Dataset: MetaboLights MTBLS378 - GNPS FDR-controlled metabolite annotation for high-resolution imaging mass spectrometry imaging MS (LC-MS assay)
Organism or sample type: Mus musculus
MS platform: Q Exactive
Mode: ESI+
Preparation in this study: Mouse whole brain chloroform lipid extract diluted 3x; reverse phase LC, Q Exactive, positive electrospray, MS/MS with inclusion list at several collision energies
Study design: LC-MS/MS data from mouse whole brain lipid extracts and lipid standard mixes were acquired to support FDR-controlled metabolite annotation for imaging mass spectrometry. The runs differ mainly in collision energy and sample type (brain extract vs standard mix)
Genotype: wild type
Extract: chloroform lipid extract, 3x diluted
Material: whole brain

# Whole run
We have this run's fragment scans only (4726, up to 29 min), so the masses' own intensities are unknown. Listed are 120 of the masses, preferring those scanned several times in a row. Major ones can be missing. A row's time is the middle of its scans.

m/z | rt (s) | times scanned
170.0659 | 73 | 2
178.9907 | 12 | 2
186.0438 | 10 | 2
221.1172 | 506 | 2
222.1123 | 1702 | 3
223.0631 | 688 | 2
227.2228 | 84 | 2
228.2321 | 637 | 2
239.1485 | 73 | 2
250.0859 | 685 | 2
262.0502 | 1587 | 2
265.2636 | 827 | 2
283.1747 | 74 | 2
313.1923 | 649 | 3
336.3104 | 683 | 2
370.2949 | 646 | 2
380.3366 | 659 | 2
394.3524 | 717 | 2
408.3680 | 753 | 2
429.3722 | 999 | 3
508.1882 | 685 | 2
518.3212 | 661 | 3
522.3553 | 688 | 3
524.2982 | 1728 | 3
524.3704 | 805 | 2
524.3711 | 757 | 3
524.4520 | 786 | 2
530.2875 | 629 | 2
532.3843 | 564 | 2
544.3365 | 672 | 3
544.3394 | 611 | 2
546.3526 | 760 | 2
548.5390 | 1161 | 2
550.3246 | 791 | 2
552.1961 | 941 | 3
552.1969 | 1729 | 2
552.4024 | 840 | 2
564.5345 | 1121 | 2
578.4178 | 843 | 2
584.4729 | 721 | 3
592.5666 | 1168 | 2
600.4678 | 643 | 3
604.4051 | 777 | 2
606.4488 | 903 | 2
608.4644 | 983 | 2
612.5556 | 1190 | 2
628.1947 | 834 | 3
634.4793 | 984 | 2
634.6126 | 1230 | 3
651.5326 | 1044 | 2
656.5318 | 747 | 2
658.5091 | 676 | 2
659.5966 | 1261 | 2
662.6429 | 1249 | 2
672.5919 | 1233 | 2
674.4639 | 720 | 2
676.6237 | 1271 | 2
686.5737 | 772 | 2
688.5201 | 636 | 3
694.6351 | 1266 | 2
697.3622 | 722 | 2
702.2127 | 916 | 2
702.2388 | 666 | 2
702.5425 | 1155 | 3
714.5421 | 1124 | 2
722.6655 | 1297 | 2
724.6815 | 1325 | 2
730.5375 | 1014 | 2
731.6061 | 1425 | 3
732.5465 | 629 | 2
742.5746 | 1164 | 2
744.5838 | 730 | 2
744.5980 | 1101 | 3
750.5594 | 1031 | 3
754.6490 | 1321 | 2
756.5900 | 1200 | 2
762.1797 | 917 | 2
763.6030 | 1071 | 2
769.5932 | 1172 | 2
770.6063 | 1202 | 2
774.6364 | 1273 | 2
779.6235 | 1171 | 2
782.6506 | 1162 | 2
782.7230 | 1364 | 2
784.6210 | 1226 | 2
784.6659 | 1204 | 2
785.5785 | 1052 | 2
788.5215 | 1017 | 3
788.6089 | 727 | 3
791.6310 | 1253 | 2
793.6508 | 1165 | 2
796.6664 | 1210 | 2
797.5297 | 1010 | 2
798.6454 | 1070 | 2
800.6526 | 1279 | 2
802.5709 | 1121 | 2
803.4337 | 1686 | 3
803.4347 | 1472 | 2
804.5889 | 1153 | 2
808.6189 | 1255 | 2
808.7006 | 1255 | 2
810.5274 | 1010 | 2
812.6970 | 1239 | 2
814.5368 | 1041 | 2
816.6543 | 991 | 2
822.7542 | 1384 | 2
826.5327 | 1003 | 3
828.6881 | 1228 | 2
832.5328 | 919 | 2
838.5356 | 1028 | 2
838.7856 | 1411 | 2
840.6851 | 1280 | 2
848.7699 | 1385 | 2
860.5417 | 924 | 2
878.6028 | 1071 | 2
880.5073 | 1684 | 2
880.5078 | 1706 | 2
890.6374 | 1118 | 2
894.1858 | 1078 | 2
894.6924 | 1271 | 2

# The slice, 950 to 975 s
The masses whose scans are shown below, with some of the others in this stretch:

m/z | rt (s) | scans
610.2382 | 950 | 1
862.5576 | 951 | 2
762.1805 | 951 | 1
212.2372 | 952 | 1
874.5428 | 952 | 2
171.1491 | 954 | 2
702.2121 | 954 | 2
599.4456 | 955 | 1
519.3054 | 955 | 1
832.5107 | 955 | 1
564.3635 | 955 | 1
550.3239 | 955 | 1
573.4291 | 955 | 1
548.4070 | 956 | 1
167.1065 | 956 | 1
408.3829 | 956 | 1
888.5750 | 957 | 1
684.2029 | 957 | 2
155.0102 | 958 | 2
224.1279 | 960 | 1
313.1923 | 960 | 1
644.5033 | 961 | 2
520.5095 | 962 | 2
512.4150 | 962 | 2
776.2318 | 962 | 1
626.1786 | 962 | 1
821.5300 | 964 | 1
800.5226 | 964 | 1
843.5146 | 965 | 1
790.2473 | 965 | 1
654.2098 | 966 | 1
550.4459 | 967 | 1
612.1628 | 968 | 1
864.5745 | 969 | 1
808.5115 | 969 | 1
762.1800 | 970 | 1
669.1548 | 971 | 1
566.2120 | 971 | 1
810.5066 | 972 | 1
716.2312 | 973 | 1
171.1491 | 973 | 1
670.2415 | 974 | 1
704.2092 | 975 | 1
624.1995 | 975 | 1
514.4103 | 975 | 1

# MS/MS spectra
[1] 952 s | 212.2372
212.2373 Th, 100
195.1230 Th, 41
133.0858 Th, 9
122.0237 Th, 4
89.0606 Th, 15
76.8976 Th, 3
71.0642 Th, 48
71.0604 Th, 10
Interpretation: The ion is C14H30N+. A better scan would help confirm this. Some main peaks are unassigned, so the spectrum may be mixed.

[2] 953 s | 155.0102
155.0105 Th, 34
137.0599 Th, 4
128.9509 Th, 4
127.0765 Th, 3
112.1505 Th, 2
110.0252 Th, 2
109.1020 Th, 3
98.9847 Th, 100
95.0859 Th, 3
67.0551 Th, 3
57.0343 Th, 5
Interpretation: The ion is C3H8O5P+. Possibly formed in the source. (p = 0.94).
Peaks: 57.0343 C3H5O+ loss of H3PO4; 98.9847 H4O4P+ loss of C3H4O; 155.0105 C3H8O5P+ (precursor)

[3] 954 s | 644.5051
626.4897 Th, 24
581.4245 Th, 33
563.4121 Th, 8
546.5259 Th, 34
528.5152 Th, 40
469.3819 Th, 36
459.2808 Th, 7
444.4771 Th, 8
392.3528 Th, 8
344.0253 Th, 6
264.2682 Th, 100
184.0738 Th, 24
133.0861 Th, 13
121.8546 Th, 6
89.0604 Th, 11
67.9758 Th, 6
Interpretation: C36H71NO6P+; most likely C36H70NO6P as [M+H]+. No structure assigned. (p = 0.93).
Peaks: 264.2682 C18H34N+; 392.3528 C25H46NO2+; 469.3819 C28H54O3P+; 546.5259 C36H68NO2+ loss of H3PO4; 626.4897 C36H69NO5P+ loss of H2O

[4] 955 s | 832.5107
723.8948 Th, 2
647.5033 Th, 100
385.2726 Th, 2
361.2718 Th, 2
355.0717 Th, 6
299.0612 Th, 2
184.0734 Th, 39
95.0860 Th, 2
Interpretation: [M+H]+ of PS 40:8, C46H74NO10P (rule-based lipid annotation).
Peaks: 355.0717 C19H16O5P+

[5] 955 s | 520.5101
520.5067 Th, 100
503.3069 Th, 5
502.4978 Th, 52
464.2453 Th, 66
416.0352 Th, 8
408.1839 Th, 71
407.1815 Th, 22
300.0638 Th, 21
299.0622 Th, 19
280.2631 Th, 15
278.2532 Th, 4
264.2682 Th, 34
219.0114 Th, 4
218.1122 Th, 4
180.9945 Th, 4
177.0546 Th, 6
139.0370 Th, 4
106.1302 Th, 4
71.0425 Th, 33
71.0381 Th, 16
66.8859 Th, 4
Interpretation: ceramide; Cer 18:1;O2/16:0; C34H67NO3; [M+H-H2O]+.
Peaks: 264.2682 C18H34N+; 280.2631 C18H34NO+; 502.4978 C34H64NO+ loss of H2O; 520.5067 C34H66NO2+ (precursor)

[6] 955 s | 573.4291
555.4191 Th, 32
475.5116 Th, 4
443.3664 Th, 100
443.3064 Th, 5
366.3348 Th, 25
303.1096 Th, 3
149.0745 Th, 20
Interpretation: C31H61N2O5S+; most likely C31H60N2O5S as [M+H]+. No structure assigned. (p = 0.95). Likely class: Fatty Acyls.
Possible structures for C31H60N2O5S [M+H]+ (probability): CCCCCCCCCCCCCCCCCCCC(=O)SCCNC(=O)CCNC(=O)C(O)C(C)(C)CO (in silico): 21%; not listed: 79%
Peaks: 149.0745 C5H13N2OS+; 443.3664 C25H51N2O2S+; 555.4191 C31H59N2O4S+ loss of H2O

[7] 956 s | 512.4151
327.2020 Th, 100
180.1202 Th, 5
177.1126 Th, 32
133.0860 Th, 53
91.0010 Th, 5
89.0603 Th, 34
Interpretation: C26H58NO8+; most likely C26H54O8 as [M+NH4]+. No structure assigned. (p = 0.94).
Peaks: 89.0603 C4H9O2+; 133.0860 C6H13O3+; 177.1126 C8H17O4+; 327.2020 C14H31O8+

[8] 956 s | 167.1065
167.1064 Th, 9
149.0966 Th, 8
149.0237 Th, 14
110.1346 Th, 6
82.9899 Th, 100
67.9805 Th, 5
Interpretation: Tentative composition C10H15O2+. Possibly formed in the source. Some main peaks are unassigned, so the spectrum may be mixed.

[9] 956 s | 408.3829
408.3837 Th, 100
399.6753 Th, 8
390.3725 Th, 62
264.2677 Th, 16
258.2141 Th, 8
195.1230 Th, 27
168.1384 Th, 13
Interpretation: The ion is C26H50NO2+. (p = 0.99).
Peaks: 168.1384 C10H18NO+; 264.2677 C18H34N+; 390.3725 C26H48NO+ loss of H2O; 408.3837 C26H50NO2+ (precursor)

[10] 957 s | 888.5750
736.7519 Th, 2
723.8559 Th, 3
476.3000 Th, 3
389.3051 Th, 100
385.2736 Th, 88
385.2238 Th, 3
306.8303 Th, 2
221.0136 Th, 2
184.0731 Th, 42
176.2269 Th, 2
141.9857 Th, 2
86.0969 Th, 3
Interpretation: The ion is C50H83NO10P+. (p = 0.90). Likely class: Glycerophospholipids.
Peaks: 385.2736 C25H37O3+; 389.3051 C25H41O3+

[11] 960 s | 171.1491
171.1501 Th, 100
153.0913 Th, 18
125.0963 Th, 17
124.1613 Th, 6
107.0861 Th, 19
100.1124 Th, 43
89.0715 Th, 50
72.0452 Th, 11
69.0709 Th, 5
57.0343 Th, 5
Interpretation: C9H19N2O+; most likely C9H18N2O as [M+H]+. No structure assigned. (p = 0.96).
Possible structures for C9H18N2O [M+H]+ (probability): 1-Cyclohexyl-3-ethylurea, CCNC(=O)NC1CCCCC1: 14%; 2-amino-N-cyclohexylpropanamide, CC(N)C(=O)NC1CCCCC1: 6%; not listed: 80%
Peaks: 57.0343 C3H5O+; 69.0709 C5H9+; 72.0452 C3H6NO+ loss of C6H13N; 89.0715 C3H9N2O+ loss of C6H10; 100.1124 C6H14N+ loss of C3H5NO; 107.0861 C8H11+; 125.0963 C8H13O+ loss of CH6N2; 171.1501 C9H19N2O+ (precursor)

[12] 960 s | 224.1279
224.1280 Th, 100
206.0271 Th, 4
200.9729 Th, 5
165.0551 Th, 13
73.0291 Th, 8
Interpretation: Tentative composition C12H18NO3+. (p = 0.81).
Peaks: 73.0291 C3H5O2+; 165.0551 C9H9O3+ loss of C3H9N; 224.1280 C12H18NO3+ (precursor)

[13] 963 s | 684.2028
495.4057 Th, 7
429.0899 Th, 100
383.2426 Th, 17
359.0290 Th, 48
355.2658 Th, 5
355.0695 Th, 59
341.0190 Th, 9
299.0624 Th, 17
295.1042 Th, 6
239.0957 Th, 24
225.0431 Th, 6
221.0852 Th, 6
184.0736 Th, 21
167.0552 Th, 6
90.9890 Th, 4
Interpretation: Reads as siloxane background ion. (p = 0.95)

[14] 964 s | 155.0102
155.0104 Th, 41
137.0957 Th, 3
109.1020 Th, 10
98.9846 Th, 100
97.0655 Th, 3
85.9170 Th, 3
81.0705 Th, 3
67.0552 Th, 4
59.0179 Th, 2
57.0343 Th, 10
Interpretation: The ion is C3H8O5P+. Possibly formed in the source. (p = 0.94).
Peaks: 57.0343 C3H5O+ loss of H3PO4; 98.9846 H4O4P+ loss of C3H4O; 155.0104 C3H8O5P+ (precursor)

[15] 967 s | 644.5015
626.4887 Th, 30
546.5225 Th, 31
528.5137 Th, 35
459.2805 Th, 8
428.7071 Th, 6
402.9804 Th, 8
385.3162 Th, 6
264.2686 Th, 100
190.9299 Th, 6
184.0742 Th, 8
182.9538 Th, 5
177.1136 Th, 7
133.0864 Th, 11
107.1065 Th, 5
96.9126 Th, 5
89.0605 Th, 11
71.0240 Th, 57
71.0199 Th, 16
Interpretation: C36H71NO6P+; most likely C36H70NO6P as [M+H]+. No structure assigned. (p = 0.93).
Peaks: 264.2686 C18H34N+; 546.5225 C36H68NO2+ loss of H3PO4; 626.4887 C36H69NO5P+ loss of H2O

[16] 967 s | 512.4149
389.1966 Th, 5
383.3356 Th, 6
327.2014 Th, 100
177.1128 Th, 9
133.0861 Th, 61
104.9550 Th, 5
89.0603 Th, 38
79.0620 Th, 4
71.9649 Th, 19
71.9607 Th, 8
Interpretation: C26H58NO8+; most likely C26H54O8 as [M+NH4]+. No structure assigned. (p = 0.92).
Peaks: 89.0603 C4H9O2+; 133.0861 C6H13O3+; 177.1128 C8H17O4+; 327.2014 C14H31O8+

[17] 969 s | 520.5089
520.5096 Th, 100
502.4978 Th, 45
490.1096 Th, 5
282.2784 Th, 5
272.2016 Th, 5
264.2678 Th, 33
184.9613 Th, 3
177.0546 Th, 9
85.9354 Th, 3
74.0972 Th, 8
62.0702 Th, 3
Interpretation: ceramide; Cer 18:1;O2/16:0; C34H67NO3; [M+H-H2O]+. Double-bond positions are not determined.
Peaks: 74.0972 C4H12N+; 264.2678 C18H34N+; 282.2784 C18H36NO+; 502.4978 C34H64NO+ loss of H2O; 520.5096 C34H66NO2+ (precursor)

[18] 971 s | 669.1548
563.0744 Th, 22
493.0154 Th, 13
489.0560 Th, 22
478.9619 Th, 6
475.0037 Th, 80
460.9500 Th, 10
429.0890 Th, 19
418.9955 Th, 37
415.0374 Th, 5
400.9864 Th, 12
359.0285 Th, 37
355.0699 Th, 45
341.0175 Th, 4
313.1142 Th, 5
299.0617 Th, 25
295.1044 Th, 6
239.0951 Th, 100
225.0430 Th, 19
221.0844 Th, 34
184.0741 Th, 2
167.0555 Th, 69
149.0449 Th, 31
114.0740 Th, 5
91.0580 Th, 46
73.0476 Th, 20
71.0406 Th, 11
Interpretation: Reads as siloxane background ion. (p = 0.95)

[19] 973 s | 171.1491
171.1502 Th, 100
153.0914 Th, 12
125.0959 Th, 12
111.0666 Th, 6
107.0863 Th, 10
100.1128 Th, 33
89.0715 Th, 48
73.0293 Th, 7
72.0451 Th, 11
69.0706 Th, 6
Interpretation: C9H19N2O+; most likely C9H18N2O as [M+H]+. No structure assigned. (p = 0.93).
Possible structures for C9H18N2O [M+H]+ (probability): 2-amino-N-cyclohexylpropanamide, CC(N)C(=O)NC1CCCCC1: 26%; 1-Cyclohexyl-3-ethylurea, CCNC(=O)NC1CCCCC1: 7%; 3-amino-N-cyclohexylpropanamide, NCCC(=O)NC1CCCCC1: 4%; 3-Cyclohexyl-1,1-dimethylurea, CN(C)C(=O)NC1CCCCC1: 3%; not listed: 60%
Peaks: 69.0706 C5H9+; 72.0451 C3H6NO+ loss of C6H13N; 89.0715 C3H9N2O+ loss of C6H10; 100.1128 C6H14N+ loss of C3H5NO; 107.0863 C8H11+; 125.0959 C8H13O+ loss of CH6N2; 171.1502 C9H19N2O+ (precursor)

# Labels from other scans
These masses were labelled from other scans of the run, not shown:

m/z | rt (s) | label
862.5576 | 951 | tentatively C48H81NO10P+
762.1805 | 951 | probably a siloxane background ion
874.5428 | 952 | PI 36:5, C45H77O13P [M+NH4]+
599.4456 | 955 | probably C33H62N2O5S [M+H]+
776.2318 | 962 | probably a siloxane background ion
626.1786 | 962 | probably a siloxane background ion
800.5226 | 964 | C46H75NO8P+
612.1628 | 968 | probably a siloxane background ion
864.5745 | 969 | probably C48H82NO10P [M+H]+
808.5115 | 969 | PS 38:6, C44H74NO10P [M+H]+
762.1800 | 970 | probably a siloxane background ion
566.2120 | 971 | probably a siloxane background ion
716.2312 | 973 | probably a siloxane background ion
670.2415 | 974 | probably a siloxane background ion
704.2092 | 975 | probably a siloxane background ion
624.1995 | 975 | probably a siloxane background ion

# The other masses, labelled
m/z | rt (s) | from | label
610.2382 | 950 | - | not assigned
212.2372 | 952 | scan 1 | probably C14H30N+ (the spectrum may be mixed)
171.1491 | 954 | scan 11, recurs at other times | probably C9H18N2O [M+H]+ (perhaps background, or a peak's tail)
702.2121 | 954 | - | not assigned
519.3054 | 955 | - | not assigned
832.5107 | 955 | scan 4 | PS 40:8, C46H74NO10P [M+H]+
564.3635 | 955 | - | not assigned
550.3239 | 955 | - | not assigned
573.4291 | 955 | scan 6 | probably C31H60N2O5S [M+H]+
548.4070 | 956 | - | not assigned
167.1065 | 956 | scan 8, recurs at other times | tentatively C10H15O2+ (the spectrum may be mixed) (perhaps background, or a peak's tail)
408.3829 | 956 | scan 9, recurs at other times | C26H50NO2+ (perhaps background, or a peak's tail)
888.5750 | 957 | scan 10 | C50H83NO10P+
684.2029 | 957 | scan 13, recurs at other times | probably a siloxane background ion (perhaps background, or a peak's tail)
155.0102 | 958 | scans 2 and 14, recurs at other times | probably C3H8O5P+ (perhaps background, or a peak's tail)
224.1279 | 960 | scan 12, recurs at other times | tentatively C12H18NO3+ (perhaps background, or a peak's tail)
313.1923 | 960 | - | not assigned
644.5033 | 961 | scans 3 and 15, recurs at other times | probably C36H70NO6P [M+H]+ (perhaps background, or a peak's tail)
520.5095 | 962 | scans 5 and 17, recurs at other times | Cer 18:1;O2/16:0, C34H67NO3 [M+H-H2O]+ (perhaps background, or a peak's tail)
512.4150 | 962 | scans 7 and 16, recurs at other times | probably C26H54O8 [M+NH4]+ (perhaps background, or a peak's tail)
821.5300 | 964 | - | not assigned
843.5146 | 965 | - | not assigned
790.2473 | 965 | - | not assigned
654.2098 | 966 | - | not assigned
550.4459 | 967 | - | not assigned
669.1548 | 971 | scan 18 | probably a siloxane background ion
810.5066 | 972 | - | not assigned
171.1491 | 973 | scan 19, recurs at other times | probably C9H18N2O [M+H]+ (perhaps background, or a peak's tail)
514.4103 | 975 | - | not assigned